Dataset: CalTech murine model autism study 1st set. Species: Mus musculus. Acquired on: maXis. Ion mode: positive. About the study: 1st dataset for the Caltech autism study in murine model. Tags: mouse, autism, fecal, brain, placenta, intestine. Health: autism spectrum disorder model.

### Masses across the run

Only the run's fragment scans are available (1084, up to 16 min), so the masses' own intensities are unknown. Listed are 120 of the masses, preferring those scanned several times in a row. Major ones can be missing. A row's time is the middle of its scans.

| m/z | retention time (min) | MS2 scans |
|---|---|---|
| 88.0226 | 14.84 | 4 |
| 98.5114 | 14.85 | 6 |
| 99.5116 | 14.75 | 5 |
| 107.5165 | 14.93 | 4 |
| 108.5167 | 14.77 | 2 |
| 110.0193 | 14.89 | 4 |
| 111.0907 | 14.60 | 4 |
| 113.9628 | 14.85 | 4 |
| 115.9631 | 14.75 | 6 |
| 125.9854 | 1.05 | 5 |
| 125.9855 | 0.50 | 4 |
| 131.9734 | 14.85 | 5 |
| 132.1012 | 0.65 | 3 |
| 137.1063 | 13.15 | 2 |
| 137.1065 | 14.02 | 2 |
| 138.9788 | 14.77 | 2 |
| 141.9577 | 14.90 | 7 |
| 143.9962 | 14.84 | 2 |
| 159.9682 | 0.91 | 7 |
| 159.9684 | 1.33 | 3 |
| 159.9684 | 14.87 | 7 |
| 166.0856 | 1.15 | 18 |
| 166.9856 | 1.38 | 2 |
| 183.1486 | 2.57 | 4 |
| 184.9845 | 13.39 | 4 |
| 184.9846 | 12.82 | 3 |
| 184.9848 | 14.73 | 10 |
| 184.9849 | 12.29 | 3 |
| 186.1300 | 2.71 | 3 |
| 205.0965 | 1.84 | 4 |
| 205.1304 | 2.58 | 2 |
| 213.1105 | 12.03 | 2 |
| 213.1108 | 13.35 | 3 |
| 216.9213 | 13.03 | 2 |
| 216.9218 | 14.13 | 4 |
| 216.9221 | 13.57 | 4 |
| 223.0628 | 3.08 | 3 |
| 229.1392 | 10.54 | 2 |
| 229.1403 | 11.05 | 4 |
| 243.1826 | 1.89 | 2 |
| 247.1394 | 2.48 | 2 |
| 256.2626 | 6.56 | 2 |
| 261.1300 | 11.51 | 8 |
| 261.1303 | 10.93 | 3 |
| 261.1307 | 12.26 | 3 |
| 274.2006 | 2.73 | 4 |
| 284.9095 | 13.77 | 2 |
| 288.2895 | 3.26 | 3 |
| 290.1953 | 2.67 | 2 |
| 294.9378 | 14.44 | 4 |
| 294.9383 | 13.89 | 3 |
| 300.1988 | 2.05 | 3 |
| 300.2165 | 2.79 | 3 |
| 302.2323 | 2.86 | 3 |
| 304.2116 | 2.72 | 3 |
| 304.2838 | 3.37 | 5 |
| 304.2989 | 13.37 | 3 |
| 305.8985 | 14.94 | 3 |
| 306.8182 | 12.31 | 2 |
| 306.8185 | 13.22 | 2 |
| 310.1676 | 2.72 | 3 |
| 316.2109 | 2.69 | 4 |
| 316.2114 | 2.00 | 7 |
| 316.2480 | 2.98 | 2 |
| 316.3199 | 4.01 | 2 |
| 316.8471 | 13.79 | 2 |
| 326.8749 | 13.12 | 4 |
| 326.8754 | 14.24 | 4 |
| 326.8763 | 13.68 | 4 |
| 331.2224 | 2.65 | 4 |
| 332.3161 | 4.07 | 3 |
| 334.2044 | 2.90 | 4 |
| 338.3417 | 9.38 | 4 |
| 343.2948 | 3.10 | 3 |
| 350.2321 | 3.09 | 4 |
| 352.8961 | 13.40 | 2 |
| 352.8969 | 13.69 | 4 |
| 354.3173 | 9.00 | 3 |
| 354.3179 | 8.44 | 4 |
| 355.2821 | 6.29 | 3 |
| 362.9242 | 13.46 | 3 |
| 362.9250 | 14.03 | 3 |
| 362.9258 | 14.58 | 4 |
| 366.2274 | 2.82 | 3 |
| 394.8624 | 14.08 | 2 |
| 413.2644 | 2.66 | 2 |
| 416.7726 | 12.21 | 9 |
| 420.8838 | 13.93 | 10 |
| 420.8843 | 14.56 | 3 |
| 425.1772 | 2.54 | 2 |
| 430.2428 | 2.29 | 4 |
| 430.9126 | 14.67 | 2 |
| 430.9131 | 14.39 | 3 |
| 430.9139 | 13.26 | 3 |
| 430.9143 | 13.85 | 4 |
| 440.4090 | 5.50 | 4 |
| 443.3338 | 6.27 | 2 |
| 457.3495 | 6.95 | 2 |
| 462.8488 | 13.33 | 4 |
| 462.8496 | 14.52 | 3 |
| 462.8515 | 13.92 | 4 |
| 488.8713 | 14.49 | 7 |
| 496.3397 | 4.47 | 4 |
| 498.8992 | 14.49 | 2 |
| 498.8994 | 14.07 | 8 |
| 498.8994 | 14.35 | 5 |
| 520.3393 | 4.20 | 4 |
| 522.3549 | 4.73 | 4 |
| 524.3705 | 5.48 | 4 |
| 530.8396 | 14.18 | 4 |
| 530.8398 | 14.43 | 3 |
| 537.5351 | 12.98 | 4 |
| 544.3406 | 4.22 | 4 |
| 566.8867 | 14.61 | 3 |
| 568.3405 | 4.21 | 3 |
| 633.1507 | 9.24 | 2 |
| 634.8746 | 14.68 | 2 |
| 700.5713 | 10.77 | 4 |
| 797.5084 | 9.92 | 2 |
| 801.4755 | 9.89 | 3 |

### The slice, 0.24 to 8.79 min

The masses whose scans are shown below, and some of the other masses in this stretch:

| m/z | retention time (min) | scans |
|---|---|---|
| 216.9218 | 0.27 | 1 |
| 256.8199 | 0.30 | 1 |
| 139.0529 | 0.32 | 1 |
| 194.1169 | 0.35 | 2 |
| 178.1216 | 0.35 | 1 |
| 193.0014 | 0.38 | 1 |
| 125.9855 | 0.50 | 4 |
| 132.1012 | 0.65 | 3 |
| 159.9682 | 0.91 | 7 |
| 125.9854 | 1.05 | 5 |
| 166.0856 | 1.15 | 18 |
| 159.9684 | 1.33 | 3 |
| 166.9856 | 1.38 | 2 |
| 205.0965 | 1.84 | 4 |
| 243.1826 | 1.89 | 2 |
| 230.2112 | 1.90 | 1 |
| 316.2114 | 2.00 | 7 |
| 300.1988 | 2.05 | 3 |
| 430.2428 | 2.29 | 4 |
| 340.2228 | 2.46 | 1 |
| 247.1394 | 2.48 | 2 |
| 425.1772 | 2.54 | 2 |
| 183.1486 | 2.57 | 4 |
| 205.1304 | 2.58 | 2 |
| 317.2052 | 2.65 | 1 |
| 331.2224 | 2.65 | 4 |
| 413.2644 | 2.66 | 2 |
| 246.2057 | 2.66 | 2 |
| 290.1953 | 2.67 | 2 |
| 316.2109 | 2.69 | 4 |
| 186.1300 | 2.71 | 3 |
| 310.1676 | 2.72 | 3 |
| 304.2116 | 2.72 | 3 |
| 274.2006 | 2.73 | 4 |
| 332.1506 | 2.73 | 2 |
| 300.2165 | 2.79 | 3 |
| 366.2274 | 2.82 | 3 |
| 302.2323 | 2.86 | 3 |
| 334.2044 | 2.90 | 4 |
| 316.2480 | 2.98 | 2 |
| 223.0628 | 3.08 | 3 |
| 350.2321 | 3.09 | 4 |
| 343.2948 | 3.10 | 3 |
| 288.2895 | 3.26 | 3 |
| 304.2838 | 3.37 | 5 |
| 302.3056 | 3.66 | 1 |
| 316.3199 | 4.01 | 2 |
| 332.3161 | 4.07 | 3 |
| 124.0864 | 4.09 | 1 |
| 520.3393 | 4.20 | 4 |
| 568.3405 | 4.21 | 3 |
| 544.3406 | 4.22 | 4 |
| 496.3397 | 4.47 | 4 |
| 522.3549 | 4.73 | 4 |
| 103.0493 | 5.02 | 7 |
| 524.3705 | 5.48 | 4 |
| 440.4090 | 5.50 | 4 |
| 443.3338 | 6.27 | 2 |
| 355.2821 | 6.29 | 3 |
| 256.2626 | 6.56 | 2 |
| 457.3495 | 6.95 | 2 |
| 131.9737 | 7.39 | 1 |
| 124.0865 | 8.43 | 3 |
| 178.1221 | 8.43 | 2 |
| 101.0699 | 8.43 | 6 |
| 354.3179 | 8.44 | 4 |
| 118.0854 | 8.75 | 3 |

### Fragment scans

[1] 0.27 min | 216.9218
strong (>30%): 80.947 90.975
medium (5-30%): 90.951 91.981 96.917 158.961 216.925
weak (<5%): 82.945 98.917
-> Reads as salt cluster ion (C2O2ClF3Na3+). Estimated probability 0.97.

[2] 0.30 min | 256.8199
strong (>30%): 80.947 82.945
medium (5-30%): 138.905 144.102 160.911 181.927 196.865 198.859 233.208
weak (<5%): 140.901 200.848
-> Likely inorganic or metal-containing ion. Estimated probability 0.80.

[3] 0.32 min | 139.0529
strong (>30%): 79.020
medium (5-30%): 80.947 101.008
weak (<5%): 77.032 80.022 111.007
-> C3H11N2O2S+; most likely C3H10N2O2S as [M+H]+. No structure assigned. This scan alone may not settle the call. Estimated probability 0.84.
Assigned peaks:
- 79.020 C2H7OS+ (loss of CH4N2O)

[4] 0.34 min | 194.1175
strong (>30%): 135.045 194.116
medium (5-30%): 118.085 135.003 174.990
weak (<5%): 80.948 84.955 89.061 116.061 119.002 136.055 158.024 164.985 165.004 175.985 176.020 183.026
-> C11H16NO2+; most likely C11H15NO2 as [M+H]+. No structure assigned.

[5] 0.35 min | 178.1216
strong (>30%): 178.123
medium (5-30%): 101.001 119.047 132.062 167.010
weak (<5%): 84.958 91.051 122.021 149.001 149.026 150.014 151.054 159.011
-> The ion is C11H16NO+. This scan alone may not settle the call.

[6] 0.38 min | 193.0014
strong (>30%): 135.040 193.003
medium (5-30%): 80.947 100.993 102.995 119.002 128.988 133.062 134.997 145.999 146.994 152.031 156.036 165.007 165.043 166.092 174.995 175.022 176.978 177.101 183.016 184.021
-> Neutral losses: CH2O2 to 146.994, C2H2O3 to 119.002.

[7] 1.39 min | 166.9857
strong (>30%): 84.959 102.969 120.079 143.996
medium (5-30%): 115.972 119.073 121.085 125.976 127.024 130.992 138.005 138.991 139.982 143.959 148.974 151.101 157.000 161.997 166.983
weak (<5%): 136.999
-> Likely inorganic or metal-containing ion. This scan alone may not settle the call. Estimated probability 0.78.

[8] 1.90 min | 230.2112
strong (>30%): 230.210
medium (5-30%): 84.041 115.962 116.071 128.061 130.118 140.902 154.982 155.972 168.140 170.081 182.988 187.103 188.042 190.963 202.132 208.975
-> Ion formula probably C13H28NO2+.

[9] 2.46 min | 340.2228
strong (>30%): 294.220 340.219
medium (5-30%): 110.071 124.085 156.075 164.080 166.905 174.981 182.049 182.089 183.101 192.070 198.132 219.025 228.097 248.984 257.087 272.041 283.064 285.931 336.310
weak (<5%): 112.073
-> The ion is C17H30N3O4+. This scan alone may not settle the call.

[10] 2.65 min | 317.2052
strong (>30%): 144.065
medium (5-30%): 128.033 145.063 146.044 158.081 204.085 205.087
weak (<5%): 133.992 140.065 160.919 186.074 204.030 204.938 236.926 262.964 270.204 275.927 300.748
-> Formula candidates: C15H29N2O5+, score 0.08.

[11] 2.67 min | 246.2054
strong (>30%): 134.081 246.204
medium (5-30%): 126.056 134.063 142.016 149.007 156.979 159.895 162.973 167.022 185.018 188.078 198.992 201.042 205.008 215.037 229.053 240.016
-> Ion formula probably C13H28NO3+. This scan alone may not settle the call.

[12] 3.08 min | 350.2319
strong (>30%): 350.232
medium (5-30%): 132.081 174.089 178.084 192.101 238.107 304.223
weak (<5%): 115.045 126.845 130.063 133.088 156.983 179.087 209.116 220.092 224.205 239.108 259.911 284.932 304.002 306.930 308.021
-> The ion is C20H32NO4+. This scan alone may not settle the call. Estimated probability 0.96.
Candidates for C20H31NO4 [M+H]+, with the chance of each:
- 12% CC(C)(C)OC(=O)CCNC(Cc1ccccc1)C(=O)OC(C)(C)C
- 88% not listed
Assigned peaks:
- 132.081 C9H10N+
- 192.101 C11H14NO2+ (loss of C9H18O2)
- 209.116 C12H17O3+ (loss of C8H15NO)
- 238.107 C12H16NO4+ (loss of C8H16)
- 350.232 C20H32NO4+ (precursor)

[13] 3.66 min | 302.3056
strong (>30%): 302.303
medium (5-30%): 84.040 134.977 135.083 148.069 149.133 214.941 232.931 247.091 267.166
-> Ion formula probably C18H40NO2+.

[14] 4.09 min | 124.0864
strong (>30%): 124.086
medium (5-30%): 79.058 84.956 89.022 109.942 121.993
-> Ion formula probably C6H10N3+.

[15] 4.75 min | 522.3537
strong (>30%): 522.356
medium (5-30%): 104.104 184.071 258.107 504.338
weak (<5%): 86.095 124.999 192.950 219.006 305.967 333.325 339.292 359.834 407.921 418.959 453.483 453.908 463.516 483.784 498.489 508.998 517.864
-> The ion is C26H53NO7P+.

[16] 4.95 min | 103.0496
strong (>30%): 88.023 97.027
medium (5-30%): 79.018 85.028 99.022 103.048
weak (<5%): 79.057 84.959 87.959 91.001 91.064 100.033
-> Ion formula probably C3H7N2O2+. This scan alone may not settle the call. Some main peaks are unassigned, so the spectrum may be mixed.

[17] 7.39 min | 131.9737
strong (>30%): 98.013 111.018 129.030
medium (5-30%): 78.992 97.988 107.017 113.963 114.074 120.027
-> Neutral losses: H2O to 113.963.

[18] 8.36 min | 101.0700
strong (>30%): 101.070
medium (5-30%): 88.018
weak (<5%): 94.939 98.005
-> Ion formula probably C4H9N2O+. This scan alone may not settle the call.

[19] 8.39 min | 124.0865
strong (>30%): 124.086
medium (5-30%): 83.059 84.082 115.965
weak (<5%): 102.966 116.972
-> The ion is C6H10N3+.

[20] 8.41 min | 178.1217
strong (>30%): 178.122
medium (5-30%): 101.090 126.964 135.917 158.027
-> Ion formula probably C11H16NO+. This scan alone may not settle the call.

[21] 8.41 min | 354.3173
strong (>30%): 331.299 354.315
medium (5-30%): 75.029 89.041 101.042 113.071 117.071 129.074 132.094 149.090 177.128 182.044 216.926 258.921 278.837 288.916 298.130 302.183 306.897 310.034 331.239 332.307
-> No confident match or formula.

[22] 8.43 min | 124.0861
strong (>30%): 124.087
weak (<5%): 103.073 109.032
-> Ion formula probably C6H10N3+. This scan alone may not settle the call.

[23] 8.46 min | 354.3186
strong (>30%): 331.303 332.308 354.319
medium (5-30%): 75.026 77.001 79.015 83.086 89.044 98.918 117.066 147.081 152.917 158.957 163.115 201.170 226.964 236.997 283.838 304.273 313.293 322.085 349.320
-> No confident match or formula.

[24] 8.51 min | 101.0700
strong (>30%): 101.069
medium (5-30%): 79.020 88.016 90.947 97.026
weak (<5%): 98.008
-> Ion formula probably C4H9N2O+. This scan alone may not settle the call.

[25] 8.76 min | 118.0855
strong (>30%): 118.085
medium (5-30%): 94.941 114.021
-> Ion formula probably C5H12NO2+. This scan alone may not settle the call.

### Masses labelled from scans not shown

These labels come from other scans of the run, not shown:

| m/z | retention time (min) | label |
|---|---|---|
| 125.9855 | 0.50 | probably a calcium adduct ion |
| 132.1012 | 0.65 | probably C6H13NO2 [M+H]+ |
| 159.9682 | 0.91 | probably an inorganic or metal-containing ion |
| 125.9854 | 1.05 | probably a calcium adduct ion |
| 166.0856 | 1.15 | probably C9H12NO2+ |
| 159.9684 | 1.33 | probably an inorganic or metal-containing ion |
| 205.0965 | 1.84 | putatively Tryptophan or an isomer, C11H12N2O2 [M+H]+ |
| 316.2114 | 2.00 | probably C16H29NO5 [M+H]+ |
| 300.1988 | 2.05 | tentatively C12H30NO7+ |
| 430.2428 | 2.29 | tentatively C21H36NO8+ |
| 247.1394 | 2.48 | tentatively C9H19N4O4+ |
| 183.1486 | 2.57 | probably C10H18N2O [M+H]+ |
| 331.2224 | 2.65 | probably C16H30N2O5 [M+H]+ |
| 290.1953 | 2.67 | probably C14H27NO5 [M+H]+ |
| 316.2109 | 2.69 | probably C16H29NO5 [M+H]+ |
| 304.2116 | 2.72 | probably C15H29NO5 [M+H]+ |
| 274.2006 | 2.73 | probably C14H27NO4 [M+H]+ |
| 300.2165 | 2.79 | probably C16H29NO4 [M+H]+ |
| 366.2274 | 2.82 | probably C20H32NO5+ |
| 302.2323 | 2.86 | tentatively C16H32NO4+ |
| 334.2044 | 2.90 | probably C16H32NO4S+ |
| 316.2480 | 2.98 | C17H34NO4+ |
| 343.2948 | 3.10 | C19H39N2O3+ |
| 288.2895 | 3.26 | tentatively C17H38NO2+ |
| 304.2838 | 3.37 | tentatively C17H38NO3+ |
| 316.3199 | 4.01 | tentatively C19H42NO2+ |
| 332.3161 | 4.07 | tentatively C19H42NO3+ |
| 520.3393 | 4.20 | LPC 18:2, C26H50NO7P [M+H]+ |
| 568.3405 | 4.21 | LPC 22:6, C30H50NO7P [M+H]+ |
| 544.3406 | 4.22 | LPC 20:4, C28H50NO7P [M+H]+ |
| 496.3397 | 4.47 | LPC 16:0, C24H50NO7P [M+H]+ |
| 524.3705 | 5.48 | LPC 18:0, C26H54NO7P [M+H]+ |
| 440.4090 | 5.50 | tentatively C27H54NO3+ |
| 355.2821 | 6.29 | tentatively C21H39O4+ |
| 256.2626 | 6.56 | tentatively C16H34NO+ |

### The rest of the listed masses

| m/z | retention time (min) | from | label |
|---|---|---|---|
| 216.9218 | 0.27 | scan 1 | probably a salt cluster ion |
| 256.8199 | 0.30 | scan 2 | probably an inorganic or metal-containing ion |
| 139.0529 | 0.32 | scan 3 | probably C3H10N2O2S [M+H]+ |
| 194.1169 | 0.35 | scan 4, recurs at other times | probably C11H15NO2 [M+H]+ (perhaps background, or a peak's tail) |
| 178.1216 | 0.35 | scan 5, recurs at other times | probably C11H16NO+ (perhaps background, or a peak's tail) |
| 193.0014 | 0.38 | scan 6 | unknown |
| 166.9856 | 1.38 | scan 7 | probably an inorganic or metal-containing ion |
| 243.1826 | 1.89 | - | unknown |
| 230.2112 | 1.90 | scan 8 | tentatively C13H28NO2+ |
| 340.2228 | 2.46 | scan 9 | probably C17H30N3O4+ |
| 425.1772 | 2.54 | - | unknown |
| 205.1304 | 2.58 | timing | probably [M+Na]+ of the molecule that gives 183.1486 (C10H18N2O) |
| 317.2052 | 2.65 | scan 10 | unknown |
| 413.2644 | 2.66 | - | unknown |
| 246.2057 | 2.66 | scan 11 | tentatively C13H28NO3+ |
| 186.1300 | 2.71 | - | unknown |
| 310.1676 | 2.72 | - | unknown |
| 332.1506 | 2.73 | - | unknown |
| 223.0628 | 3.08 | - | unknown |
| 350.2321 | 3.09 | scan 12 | probably C20H32NO4+ |
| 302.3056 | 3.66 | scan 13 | tentatively C18H40NO2+ |
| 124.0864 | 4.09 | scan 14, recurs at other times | tentatively C6H10N3+ (perhaps background, or a peak's tail) |
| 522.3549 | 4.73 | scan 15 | probably C26H53NO7P+ |
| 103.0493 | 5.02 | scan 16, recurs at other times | tentatively C3H7N2O2+ (the spectrum may be mixed) (perhaps background, or a peak's tail) |
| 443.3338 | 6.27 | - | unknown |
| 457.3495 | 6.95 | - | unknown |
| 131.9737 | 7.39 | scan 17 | unknown |
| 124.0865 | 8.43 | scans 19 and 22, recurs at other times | probably C6H10N3+ (perhaps background, or a peak's tail) |
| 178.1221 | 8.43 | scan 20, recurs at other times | tentatively C11H16NO+ (perhaps background, or a peak's tail) |
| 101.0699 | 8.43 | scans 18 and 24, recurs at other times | tentatively C4H9N2O+ (perhaps background, or a peak's tail) |
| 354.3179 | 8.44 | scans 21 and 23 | unknown |
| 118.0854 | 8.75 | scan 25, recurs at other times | tentatively C5H12NO2+ (perhaps background, or a peak's tail) |

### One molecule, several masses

- At 2.57 min, 2 masses probably come from one molecule, C10H18N2O: 183.1486 [M+H]+ and 205.1304 [M+Na]+.